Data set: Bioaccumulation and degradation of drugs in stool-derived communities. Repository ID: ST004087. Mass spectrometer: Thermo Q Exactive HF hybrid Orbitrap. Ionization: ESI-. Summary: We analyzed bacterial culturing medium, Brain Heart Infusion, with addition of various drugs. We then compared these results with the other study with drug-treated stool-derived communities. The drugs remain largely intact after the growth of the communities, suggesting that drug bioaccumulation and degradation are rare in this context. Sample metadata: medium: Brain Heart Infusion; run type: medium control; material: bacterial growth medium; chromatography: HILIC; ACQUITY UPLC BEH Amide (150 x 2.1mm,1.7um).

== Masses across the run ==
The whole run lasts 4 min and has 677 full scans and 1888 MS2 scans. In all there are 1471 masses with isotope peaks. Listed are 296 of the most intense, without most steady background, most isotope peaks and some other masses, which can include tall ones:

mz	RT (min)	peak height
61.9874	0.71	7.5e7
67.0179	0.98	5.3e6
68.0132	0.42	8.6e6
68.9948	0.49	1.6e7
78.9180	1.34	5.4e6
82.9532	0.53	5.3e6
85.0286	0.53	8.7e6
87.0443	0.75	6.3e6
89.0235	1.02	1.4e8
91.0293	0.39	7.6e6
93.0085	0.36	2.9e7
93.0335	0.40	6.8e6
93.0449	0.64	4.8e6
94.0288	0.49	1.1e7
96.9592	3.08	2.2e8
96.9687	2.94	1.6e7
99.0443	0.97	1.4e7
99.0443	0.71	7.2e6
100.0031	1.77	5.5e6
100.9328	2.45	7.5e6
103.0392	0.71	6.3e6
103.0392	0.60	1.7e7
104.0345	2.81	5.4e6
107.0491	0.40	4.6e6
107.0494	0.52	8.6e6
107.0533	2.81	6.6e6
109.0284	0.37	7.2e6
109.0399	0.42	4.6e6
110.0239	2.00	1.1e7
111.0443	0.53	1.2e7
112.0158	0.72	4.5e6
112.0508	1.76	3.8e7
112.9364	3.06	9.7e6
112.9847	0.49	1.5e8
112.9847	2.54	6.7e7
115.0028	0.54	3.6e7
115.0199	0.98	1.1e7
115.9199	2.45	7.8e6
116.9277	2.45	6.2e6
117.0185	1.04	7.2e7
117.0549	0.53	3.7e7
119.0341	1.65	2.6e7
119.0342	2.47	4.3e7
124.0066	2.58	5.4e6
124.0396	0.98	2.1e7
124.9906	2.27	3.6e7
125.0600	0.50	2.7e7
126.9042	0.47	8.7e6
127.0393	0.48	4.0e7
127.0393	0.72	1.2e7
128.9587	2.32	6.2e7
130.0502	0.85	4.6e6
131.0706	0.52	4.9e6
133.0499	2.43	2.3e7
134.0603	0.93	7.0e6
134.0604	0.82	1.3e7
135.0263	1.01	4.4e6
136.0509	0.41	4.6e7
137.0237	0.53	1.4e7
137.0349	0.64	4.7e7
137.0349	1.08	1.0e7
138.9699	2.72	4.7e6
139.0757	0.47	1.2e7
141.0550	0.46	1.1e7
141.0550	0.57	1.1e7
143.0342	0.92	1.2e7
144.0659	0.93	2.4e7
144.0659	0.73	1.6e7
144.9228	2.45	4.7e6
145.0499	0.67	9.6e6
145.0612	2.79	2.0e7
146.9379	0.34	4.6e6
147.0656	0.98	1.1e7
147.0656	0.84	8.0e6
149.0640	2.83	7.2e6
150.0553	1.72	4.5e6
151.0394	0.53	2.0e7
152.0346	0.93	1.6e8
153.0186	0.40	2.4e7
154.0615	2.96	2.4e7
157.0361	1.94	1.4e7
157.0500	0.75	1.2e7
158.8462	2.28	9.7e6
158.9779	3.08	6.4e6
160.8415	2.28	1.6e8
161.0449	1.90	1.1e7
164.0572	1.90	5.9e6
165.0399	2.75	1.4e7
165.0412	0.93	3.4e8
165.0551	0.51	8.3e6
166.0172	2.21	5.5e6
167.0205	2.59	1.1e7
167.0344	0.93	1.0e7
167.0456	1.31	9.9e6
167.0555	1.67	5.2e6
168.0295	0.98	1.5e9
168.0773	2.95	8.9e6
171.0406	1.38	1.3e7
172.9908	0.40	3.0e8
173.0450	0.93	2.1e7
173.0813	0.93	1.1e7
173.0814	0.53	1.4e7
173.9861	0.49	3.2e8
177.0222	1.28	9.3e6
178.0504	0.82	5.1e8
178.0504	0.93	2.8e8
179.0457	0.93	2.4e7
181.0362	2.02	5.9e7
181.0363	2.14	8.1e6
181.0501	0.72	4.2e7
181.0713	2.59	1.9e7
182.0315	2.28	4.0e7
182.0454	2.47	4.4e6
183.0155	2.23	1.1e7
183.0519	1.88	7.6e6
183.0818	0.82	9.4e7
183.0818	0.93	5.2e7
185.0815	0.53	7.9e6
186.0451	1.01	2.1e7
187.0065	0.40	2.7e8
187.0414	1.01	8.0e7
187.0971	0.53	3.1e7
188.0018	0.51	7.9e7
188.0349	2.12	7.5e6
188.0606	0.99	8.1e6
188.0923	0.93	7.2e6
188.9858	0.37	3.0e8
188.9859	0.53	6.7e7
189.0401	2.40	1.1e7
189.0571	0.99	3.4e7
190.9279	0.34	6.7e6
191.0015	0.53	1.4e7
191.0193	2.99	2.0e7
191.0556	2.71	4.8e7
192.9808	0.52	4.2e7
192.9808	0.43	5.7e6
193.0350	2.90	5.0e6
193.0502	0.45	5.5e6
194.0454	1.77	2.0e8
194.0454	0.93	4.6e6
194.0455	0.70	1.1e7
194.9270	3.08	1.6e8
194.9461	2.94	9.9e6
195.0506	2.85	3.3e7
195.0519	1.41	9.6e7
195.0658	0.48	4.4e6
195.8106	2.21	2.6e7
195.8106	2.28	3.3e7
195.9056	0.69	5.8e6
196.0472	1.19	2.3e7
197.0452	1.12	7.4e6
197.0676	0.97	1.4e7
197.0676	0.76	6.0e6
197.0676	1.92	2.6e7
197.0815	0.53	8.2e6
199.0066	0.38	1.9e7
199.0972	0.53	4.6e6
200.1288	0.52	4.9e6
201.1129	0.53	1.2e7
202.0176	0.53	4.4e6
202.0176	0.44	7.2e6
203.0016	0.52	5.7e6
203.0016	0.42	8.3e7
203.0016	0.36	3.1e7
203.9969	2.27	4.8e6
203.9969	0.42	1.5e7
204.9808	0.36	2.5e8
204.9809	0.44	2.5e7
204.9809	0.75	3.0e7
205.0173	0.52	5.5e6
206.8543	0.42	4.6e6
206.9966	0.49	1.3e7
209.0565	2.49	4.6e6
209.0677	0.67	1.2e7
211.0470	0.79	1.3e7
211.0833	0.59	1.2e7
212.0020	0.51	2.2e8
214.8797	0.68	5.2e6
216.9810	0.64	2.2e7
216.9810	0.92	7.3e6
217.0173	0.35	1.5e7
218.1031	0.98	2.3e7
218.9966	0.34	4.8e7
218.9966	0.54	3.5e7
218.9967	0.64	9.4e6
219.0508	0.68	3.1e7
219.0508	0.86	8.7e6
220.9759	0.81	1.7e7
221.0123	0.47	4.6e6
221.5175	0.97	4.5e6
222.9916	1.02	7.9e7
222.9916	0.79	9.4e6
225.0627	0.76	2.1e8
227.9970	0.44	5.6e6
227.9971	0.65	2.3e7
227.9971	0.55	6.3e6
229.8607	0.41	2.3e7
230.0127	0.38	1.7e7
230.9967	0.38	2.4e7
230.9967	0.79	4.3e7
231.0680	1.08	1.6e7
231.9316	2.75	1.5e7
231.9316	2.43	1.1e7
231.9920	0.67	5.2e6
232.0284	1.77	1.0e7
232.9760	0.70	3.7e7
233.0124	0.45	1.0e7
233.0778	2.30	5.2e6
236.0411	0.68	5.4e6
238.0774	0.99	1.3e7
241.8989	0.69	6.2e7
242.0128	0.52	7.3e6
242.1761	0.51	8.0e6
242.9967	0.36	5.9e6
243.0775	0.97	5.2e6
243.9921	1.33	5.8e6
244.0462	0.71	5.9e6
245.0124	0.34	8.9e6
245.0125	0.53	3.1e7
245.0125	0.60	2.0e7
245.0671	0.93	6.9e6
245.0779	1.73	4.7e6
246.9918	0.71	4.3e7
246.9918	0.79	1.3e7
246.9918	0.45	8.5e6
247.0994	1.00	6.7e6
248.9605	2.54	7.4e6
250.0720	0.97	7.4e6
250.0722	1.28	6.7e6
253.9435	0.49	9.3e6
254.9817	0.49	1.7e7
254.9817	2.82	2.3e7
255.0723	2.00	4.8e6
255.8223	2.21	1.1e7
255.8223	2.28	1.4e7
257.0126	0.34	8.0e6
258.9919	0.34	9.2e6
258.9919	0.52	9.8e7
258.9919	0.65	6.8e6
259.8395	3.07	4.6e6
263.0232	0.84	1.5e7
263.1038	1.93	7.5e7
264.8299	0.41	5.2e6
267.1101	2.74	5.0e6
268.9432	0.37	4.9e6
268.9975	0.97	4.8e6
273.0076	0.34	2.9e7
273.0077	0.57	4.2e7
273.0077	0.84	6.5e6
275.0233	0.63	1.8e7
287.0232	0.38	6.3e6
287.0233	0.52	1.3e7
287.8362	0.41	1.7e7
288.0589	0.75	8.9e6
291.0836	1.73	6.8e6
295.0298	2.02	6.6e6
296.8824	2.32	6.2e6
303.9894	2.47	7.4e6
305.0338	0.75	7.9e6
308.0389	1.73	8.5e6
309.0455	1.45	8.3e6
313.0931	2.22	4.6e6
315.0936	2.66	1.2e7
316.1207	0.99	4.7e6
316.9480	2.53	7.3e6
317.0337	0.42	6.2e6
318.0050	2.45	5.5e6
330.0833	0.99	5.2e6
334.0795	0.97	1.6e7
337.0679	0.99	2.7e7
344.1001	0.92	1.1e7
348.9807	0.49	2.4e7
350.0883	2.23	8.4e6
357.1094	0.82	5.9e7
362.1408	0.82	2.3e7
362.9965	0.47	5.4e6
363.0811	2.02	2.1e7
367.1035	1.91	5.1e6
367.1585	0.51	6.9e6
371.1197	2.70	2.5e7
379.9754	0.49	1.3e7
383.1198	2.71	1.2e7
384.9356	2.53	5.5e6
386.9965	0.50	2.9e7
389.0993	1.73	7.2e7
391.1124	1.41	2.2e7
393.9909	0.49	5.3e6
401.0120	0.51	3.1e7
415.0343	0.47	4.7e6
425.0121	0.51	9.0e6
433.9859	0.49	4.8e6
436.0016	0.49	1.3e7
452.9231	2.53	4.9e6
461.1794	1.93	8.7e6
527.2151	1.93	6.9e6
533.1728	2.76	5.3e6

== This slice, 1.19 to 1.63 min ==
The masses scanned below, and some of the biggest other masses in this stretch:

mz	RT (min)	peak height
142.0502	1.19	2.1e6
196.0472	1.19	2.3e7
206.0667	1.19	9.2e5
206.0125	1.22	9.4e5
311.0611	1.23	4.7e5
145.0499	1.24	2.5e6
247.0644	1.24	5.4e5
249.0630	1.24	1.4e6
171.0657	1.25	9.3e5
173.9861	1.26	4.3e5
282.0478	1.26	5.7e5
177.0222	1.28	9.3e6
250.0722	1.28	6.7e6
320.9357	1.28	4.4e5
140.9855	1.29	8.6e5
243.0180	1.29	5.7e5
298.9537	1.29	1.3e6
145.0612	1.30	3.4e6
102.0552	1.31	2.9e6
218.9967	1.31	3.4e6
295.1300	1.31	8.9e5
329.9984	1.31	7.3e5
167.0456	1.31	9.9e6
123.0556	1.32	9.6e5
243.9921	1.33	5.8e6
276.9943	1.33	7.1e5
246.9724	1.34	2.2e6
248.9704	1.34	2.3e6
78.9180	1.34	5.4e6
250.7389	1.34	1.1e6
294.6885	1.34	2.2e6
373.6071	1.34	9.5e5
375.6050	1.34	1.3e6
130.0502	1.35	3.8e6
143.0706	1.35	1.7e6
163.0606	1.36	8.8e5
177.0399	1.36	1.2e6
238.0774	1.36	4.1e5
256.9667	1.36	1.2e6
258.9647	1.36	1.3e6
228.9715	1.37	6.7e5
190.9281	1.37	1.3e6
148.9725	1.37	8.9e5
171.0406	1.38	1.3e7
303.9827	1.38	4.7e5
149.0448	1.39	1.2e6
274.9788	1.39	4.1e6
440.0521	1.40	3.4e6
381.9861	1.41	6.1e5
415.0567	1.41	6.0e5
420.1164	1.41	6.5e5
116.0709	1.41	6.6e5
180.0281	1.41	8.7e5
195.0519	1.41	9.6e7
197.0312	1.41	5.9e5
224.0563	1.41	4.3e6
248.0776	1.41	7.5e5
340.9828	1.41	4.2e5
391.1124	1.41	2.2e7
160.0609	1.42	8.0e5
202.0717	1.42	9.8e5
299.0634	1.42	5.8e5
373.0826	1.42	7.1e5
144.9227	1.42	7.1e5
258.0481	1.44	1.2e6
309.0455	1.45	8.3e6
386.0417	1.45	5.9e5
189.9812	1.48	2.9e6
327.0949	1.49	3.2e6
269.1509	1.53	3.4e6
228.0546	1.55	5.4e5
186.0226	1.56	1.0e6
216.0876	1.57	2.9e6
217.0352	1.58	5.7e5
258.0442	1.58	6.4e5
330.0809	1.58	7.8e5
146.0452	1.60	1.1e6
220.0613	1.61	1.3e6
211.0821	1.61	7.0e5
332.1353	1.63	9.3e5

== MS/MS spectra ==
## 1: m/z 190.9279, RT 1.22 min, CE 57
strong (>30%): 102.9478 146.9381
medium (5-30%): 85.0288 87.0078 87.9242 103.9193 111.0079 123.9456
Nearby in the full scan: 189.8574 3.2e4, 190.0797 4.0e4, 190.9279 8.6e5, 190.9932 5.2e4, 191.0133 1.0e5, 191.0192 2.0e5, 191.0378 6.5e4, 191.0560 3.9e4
Reads as inorganic or metal-containing ion.

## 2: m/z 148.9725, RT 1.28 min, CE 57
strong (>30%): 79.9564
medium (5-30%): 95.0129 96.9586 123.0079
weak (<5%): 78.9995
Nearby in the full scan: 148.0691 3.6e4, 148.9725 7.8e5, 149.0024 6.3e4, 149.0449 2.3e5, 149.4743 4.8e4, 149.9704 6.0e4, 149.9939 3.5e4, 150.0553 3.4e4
Reads as inorganic or metal-containing ion.

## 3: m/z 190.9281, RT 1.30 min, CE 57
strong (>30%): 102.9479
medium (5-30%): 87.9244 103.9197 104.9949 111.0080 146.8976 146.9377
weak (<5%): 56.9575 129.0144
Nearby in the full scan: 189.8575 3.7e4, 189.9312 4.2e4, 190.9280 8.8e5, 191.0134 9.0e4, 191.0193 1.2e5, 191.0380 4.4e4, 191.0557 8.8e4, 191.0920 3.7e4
Reads as inorganic or metal-containing ion.

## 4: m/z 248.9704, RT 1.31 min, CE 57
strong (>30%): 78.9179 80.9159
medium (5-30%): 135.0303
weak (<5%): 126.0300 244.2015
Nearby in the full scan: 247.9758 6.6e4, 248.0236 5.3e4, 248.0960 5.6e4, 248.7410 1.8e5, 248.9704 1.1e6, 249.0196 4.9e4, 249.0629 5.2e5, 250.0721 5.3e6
Reads as inorganic or metal-containing ion.

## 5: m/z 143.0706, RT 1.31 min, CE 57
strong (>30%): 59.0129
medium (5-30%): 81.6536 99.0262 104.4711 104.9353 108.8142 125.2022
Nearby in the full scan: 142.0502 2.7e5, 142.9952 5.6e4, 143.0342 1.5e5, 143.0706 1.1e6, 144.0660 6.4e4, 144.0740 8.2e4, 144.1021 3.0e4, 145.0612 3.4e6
Ion C7H11O3-, likely [M-H]- of C7H12O3; structure open. Much of the strong signal is not assigned to this ion.

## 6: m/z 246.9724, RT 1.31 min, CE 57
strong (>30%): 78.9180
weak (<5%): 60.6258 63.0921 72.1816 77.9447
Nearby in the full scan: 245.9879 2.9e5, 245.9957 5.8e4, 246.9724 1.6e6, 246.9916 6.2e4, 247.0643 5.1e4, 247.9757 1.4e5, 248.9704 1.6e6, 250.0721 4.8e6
Tentative composition C7H8BrN2O3-.
Chance of each structure for C7H9BrN2O3 [M-H]-:
  5-bromo-5-propan-2-yl-1,3-diazinane-2,4,6-trione, CC(C)C1(Br)C(=O)NC(=O)NC1=O, p=11%
  NC1(C(=O)O)CCC2C(Br)=NOC21, p=4%
  other, p=85%
Annotated peaks:
  78.9180 = Br-

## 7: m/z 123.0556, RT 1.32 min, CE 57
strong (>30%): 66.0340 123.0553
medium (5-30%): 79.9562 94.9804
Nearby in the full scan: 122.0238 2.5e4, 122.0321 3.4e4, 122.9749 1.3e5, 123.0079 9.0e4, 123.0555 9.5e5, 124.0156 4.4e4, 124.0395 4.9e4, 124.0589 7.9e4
Tentative composition C6H7N2O-.
Annotated peaks:
  66.0340 = C4H4N- loss of C2H3NO
  123.0553 = precursor

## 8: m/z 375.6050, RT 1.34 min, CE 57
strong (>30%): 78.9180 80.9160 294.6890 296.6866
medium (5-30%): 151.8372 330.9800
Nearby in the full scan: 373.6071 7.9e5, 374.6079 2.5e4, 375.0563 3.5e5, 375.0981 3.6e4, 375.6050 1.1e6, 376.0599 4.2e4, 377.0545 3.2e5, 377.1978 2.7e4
Reads as inorganic or metal-containing ion.

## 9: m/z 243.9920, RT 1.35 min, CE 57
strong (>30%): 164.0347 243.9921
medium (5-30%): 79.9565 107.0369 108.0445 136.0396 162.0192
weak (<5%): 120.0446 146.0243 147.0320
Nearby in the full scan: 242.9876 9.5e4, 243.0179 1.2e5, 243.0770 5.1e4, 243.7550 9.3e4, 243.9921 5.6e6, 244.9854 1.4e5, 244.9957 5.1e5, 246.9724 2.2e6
The ion is C8H6NO6S-. Likely class: Organic sulfuric acids and derivatives.
Annotated peaks:
  108.0445 = C6H6NO-
  120.0446 = C7H6NO-
  136.0396 = C7H6NO2-
  164.0347 = C8H6NO3- loss of SO3
  243.9921 = precursor

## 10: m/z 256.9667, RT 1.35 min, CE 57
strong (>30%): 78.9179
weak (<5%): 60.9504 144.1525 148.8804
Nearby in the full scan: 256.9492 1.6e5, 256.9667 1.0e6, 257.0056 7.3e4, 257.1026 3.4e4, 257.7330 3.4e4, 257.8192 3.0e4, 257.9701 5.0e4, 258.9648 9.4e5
Tentative composition C6H10BrO6-.
Annotated peaks:
  78.9179 = Br-

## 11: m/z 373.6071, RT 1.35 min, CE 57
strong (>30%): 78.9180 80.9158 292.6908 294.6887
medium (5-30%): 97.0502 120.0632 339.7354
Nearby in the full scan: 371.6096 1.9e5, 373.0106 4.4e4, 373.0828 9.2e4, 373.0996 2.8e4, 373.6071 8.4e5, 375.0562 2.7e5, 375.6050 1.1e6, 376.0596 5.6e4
Reads as inorganic or metal-containing ion.

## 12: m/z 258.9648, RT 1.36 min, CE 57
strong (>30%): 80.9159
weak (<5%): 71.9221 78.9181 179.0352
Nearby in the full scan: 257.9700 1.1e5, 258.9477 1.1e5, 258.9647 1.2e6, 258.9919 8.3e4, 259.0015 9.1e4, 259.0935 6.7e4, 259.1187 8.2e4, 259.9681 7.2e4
Reads as inorganic or metal-containing ion.

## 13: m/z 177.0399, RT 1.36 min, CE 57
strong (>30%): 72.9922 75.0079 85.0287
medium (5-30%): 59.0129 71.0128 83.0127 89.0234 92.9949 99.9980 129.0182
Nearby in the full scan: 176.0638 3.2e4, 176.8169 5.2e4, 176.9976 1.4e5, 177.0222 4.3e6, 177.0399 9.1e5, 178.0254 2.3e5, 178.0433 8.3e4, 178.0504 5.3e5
The ion is C6H9O6-.
Annotated peaks:
  59.0129 = C2H3O2-
  71.0128 = C3H3O2-
  72.9922 = C2HO3-
  75.0079 = C2H3O3-
  83.0127 = C4H3O2- loss of C2H6O4
  85.0287 = C4H5O2- loss of C2H4O4
  89.0234 = C3H5O3- loss of C3H4O3
  129.0182 = C5H5O4- loss of CH4O2

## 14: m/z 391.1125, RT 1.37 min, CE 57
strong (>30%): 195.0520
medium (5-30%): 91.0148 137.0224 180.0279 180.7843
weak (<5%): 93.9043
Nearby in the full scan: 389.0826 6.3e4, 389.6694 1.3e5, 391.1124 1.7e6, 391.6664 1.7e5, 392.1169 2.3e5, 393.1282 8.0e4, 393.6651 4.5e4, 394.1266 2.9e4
Possibly a dimer of the ion at 195.0520. Tentative formulas, best first: C18H19N2O8- 0.14.

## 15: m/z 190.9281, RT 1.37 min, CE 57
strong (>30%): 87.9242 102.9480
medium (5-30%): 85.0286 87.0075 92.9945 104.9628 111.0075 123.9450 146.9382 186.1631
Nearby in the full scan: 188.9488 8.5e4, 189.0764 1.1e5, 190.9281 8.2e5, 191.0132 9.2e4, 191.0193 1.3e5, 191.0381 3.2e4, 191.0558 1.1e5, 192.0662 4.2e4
Reads as inorganic or metal-containing ion.

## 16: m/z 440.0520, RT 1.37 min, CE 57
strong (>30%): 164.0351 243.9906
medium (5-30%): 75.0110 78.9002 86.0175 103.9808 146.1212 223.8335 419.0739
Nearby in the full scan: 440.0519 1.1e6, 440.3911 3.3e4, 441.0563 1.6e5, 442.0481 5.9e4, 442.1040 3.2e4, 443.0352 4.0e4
Tentative formulas, best first: C14H20NO11P2- 0.36; C13H19N3O10PS- 0.15.

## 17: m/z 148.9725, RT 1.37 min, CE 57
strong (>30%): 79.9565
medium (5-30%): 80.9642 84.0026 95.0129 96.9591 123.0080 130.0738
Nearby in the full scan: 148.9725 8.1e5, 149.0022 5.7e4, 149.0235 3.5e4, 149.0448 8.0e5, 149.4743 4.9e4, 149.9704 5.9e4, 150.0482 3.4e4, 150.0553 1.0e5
Reads as inorganic or metal-containing ion. The spectrum may be mixed.

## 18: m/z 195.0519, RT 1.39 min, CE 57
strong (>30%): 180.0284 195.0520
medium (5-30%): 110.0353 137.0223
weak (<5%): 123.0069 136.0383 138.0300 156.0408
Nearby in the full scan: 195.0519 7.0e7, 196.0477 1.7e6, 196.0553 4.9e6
The ion is C7H7N4O3-.
Annotated peaks:
  110.0353 = C4H4N3O- loss of C3H3NO2
  195.0520 = precursor

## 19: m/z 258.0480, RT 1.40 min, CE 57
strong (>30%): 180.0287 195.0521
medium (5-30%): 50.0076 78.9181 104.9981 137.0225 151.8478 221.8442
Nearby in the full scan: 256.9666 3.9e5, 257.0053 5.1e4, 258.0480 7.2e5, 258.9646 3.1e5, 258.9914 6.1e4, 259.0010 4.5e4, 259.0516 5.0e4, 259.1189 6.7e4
Elutes with scan 18, and together they fit one molecule, C7H8N4O3, as [M-H]- there and [M+NO3]- here. Going by this scan only: Unknown.

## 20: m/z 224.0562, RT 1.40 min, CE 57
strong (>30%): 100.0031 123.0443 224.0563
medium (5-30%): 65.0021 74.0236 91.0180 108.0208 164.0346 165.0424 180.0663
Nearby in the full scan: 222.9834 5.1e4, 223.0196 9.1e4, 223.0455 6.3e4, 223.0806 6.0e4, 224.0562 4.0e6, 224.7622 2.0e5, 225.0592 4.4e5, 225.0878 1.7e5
The ion is C10H10NO5-.
Annotated peaks:
  65.0021 = C4HO-
  74.0236 = C2H4NO2-
  100.0031 = C3H2NO3-
  123.0443 = C7H7O2-
  164.0346 = C8H6NO3- loss of C2H4O2
  180.0663 = C9H10NO3- loss of CO2
  224.0563 = precursor

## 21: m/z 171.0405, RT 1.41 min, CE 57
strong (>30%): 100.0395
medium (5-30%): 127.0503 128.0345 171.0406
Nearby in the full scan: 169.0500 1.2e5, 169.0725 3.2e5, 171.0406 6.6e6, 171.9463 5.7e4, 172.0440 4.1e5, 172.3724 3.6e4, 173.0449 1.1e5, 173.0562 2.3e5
The ion is C6H7N2O4-.
Annotated peaks:
  100.0395 = C4H6NO2- loss of C2HNO2
  127.0503 = C5H7N2O2- loss of CO2
  128.0345 = C5H6NO3- loss of HNCO
  171.0406 = precursor

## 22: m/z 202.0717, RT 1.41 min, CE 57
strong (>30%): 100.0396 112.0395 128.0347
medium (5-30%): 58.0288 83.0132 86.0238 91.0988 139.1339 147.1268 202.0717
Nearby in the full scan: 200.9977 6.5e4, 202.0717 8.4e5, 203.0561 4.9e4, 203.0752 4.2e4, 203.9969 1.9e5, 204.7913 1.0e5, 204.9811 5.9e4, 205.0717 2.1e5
Tentative composition C8H12NO5-.
Annotated peaks:
  58.0288 = C2H4NO-
  83.0132 = C4H3O2-
  86.0238 = C3H4NO2-
  100.0396 = C4H6NO2-
  112.0395 = C5H6NO2- loss of C3H6O3
  128.0347 = C5H6NO3- loss of C3H6O2
  202.0717 = precursor

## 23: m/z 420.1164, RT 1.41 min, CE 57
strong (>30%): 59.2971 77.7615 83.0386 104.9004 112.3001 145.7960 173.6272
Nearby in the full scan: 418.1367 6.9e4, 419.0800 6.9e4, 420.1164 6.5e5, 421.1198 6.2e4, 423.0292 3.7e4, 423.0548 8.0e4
Tentative composition C17H23BrN7O-. This scan alone may not settle the call. Much of the strong signal is not assigned to this ion.

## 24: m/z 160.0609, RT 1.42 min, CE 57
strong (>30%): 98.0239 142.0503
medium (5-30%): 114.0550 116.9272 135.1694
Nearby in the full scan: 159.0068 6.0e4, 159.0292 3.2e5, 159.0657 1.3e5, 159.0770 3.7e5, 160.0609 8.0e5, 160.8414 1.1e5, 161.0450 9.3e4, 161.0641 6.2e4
Tentative composition C6H10NO4-.
Annotated peaks:
  98.0239 = C4H4NO2- loss of C2H6O2
  114.0550 = C5H8NO2- loss of CH2O2
  142.0503 = C6H8NO3- loss of H2O

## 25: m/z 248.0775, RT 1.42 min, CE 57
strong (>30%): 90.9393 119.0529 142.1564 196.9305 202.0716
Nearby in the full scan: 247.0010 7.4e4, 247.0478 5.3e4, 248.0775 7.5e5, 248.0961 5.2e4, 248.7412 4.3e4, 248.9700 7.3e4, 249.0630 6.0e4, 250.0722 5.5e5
Tentative composition C9H14NO7-. Another ion of the same compound would help confirm this. Much of the strong signal is not assigned to this ion.

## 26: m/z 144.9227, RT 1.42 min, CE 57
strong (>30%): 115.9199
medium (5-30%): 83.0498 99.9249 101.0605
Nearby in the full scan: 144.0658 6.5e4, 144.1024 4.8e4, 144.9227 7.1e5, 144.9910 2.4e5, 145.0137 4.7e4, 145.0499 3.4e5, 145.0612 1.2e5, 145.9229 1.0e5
Reads as inorganic or metal-containing ion. This scan alone may not settle the call. The spectrum may be mixed.

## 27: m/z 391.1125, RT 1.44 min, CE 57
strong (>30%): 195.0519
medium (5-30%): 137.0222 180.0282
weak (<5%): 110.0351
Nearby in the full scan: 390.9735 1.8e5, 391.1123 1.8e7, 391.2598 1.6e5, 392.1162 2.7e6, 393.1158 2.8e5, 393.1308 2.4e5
Elutes with scan 18, and the two masses fit one molecule, C7H8N4O3, as [M-H]- there and [2M-H]- here. Going by this scan only: Possibly a dimer of the ion at 195.0519. Tentative formulas, best first: C18H19N2O8- 0.18.

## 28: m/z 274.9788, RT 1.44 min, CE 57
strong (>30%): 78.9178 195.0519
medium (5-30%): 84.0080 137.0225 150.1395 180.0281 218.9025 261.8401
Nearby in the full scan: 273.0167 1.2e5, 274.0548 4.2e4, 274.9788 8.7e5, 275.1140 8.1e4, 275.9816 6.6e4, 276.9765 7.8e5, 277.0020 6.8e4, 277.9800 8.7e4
Tentative formulas, best first: C7H8BrN4O3- 0.08.

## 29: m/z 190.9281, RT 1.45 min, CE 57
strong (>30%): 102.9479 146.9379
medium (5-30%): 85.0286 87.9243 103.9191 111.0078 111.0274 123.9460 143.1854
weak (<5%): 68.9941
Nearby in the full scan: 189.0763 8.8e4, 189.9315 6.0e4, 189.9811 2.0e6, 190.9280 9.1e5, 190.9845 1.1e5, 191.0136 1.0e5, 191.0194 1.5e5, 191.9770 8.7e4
Reads as inorganic or metal-containing ion.

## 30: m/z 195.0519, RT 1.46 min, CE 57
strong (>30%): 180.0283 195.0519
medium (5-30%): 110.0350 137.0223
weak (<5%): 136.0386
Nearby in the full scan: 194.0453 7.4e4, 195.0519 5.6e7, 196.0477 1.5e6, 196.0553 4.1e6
The ion is C7H7N4O3-.
Annotated peaks:
  110.0350 = C4H4N3O- loss of C3H3NO2
  195.0519 = precursor

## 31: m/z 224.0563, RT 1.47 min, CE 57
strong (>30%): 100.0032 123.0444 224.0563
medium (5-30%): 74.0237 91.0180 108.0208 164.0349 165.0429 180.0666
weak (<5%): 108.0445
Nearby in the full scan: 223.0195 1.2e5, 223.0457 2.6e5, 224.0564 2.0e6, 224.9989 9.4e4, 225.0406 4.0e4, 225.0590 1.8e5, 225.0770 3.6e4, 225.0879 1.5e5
The ion is C10H10NO5-. Likely class: Carboxylic acids and derivatives.
Annotated peaks:
  74.0237 = C2H4NO2-
  100.0032 = C3H2NO3-
  108.0445 = C6H6NO-
  123.0444 = C7H7O2-
  164.0349 = C8H6NO3- loss of C2H4O2
  180.0666 = C9H10NO3- loss of CO2
  224.0563 = precursor

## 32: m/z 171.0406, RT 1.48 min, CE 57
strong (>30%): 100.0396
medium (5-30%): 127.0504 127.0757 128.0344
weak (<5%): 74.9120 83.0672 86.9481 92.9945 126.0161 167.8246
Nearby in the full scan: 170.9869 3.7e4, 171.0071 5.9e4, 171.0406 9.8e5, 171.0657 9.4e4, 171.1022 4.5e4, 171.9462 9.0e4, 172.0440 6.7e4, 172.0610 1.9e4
The ion is C6H7N2O4-. This scan alone may not settle the call.
Annotated peaks:
  100.0396 = C4H6NO2- loss of C2HNO2
  127.0504 = C5H7N2O2- loss of CO2
  128.0344 = C5H6NO3- loss of HNCO

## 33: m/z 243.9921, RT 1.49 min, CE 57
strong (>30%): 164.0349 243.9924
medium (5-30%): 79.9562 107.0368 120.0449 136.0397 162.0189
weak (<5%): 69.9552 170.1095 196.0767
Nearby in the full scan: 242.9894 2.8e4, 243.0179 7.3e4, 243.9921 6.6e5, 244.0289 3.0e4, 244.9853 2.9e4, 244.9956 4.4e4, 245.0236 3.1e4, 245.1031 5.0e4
Ion C8H6NO6S-, likely [M-H]- of C8H7NO6S; structure open.
Annotated peaks:
  120.0449 = C7H6NO-
  136.0397 = C7H6NO2-
  164.0349 = C8H6NO3- loss of SO3
  243.9924 = precursor

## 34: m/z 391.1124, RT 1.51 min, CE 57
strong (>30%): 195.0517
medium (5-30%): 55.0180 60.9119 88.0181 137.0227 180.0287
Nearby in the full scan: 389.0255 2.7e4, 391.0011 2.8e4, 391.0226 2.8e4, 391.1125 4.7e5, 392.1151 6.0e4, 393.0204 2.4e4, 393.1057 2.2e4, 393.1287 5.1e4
Elutes with scan 18, and the two masses fit one molecule, C7H8N4O3, as [M-H]- there and [2M-H]- here. Without that clue: Possibly a dimer of the ion at 195.0517. Tentative formulas, best first: C18H19N2O8- 0.19; C11H24N2O11P- 0.11.

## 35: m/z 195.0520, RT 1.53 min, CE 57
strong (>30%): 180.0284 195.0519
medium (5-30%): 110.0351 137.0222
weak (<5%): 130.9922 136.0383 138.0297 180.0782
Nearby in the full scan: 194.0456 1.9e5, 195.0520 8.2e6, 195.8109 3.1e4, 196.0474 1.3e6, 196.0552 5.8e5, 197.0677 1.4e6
The ion is C7H7N4O3-.
Annotated peaks:
  110.0351 = C4H4N3O- loss of C3H3NO2
  195.0519 = precursor

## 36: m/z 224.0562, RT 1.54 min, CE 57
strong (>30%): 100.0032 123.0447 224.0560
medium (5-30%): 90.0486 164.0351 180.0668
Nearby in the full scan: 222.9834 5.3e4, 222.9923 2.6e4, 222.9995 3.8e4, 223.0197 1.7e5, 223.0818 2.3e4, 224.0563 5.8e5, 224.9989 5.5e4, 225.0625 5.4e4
The ion is C10H10NO5-. Likely class: Carboxylic acids and derivatives.
Annotated peaks:
  100.0032 = C3H2NO3-
  123.0447 = C7H7O2-
  164.0351 = C8H6NO3- loss of C2H4O2
  180.0668 = C9H10NO3- loss of CO2
  224.0560 = precursor

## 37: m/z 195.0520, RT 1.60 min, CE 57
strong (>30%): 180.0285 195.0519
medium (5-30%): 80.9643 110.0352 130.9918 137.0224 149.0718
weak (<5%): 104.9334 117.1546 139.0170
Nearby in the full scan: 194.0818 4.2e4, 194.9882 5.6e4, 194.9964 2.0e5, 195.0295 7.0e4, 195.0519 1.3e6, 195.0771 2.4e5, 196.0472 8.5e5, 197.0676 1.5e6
Ion C7H7N4O3-, likely [M-H]- of C7H8N4O3; structure open. This scan alone may not settle the call.
Chance of each structure for C7H8N4O3 [M-H]-:
  1,7-dimethyluric acid, Cn1c(=O)[nH]c2[nH]c(=O)n(C)c2c1=O, p=36%
  6,8-dihydroxy-3,7-dimethylpurin-2-one, Cn1c(=O)[nH]c(=O)c2c1[nH]c(=O)n2C, p=6%
  3-hydroxy-1,8-dimethyl-7H-purine-2,6-dione, Cc1nc2c([nH]1)c(=O)n(C)c(=O)n2O, p=5%
  1,9-dimethyluric acid, Cn1c(=O)[nH]c2c([nH]c(=O)n2C)c1=O, p=3%
  other, p=50%
Annotated peaks:
  110.0352 = C4H4N3O- loss of C3H3NO2
  195.0519 = precursor

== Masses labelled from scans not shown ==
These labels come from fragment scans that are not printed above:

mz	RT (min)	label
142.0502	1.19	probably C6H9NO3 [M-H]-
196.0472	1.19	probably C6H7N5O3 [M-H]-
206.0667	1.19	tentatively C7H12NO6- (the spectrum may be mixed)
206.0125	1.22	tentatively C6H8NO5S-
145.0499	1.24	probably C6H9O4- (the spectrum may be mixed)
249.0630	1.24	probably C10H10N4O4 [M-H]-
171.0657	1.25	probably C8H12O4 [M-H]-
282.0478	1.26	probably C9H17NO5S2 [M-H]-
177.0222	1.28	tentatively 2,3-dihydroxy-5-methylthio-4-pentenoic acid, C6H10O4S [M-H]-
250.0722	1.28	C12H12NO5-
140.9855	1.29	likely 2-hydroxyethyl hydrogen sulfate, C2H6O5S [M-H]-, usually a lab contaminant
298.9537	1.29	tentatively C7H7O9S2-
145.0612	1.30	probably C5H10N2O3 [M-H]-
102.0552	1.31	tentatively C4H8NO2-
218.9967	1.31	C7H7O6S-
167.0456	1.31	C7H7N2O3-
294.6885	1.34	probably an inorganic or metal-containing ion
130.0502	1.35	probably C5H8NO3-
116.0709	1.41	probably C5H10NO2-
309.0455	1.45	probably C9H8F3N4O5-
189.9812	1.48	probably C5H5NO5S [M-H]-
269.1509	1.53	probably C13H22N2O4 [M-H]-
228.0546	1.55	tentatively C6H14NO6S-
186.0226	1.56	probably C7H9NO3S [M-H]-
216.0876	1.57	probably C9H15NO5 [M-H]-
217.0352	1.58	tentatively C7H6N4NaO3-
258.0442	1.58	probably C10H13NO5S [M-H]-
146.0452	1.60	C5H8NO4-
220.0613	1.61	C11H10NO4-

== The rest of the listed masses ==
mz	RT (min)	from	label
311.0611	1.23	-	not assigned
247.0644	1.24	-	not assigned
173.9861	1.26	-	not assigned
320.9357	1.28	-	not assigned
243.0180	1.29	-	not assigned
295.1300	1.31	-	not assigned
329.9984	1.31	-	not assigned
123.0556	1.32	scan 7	tentatively C6H7N2O-
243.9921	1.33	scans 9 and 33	probably C8H7NO6S [M-H]-
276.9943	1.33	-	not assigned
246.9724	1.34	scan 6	tentatively C7H8BrN2O3-
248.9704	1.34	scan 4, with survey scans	probably an isotope peak of 246.9724
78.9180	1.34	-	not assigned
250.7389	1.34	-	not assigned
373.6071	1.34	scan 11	probably an inorganic or metal-containing ion
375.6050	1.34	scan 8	probably an inorganic or metal-containing ion
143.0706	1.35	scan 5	probably C7H12O3 [M-H]- (the spectrum may be mixed)
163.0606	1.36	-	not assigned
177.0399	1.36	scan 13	C6H9O6-
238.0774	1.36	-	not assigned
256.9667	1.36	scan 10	tentatively C6H10BrO6-
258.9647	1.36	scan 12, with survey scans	probably an isotope peak of 256.9667
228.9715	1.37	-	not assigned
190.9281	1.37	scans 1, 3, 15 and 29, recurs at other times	probably an inorganic or metal-containing ion (perhaps background, or a peak's tail)
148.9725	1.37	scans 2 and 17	probably an inorganic or metal-containing ion
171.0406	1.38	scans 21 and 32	C6H7N2O4-
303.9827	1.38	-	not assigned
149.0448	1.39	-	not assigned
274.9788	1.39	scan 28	not assigned
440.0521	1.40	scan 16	not assigned
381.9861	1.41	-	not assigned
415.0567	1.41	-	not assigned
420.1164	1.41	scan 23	tentatively C17H23BrN7O- (the spectrum may be mixed)
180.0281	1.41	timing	probably an in-source fragment of the molecule that gives 195.0519 (C7H8N4O3)
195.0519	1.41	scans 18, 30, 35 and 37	probably C7H8N4O3 [M-H]-
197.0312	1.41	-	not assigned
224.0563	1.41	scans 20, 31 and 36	C10H10NO5-
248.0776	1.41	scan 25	tentatively C9H14NO7- (the spectrum may be mixed)
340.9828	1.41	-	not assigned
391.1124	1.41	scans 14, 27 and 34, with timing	probably [2M-H]- of the molecule that gives 195.0519 (C7H8N4O3)
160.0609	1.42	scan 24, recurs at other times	tentatively C6H10NO4- (perhaps background, or a peak's tail)
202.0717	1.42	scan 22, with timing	C8H12NO5-, probably an in-source fragment of the molecule that gives 248.0776 (tentatively C9H14NO7-)
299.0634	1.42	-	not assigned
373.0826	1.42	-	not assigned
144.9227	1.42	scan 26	probably an inorganic or metal-containing ion
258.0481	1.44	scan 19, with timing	probably [M+NO3]- of the molecule that gives 195.0519 (C7H8N4O3)
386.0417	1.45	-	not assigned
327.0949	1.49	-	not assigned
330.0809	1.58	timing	probably [M+CF3COO]- of the molecule that gives 216.0876 (C9H15NO5)
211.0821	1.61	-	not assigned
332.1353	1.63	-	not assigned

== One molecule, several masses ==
- At 1.41 min, 4 masses probably come from one molecule, C7H8N4O3: 195.0519 [M-H]-, 258.0481 [M+NO3]-, 391.1124 [2M-H]- and 180.0281 fragment.
- At 1.57 min, 2 masses probably come from one molecule, C9H15NO5: 216.0876 [M-H]- and 330.0809 [M+CF3COO]-.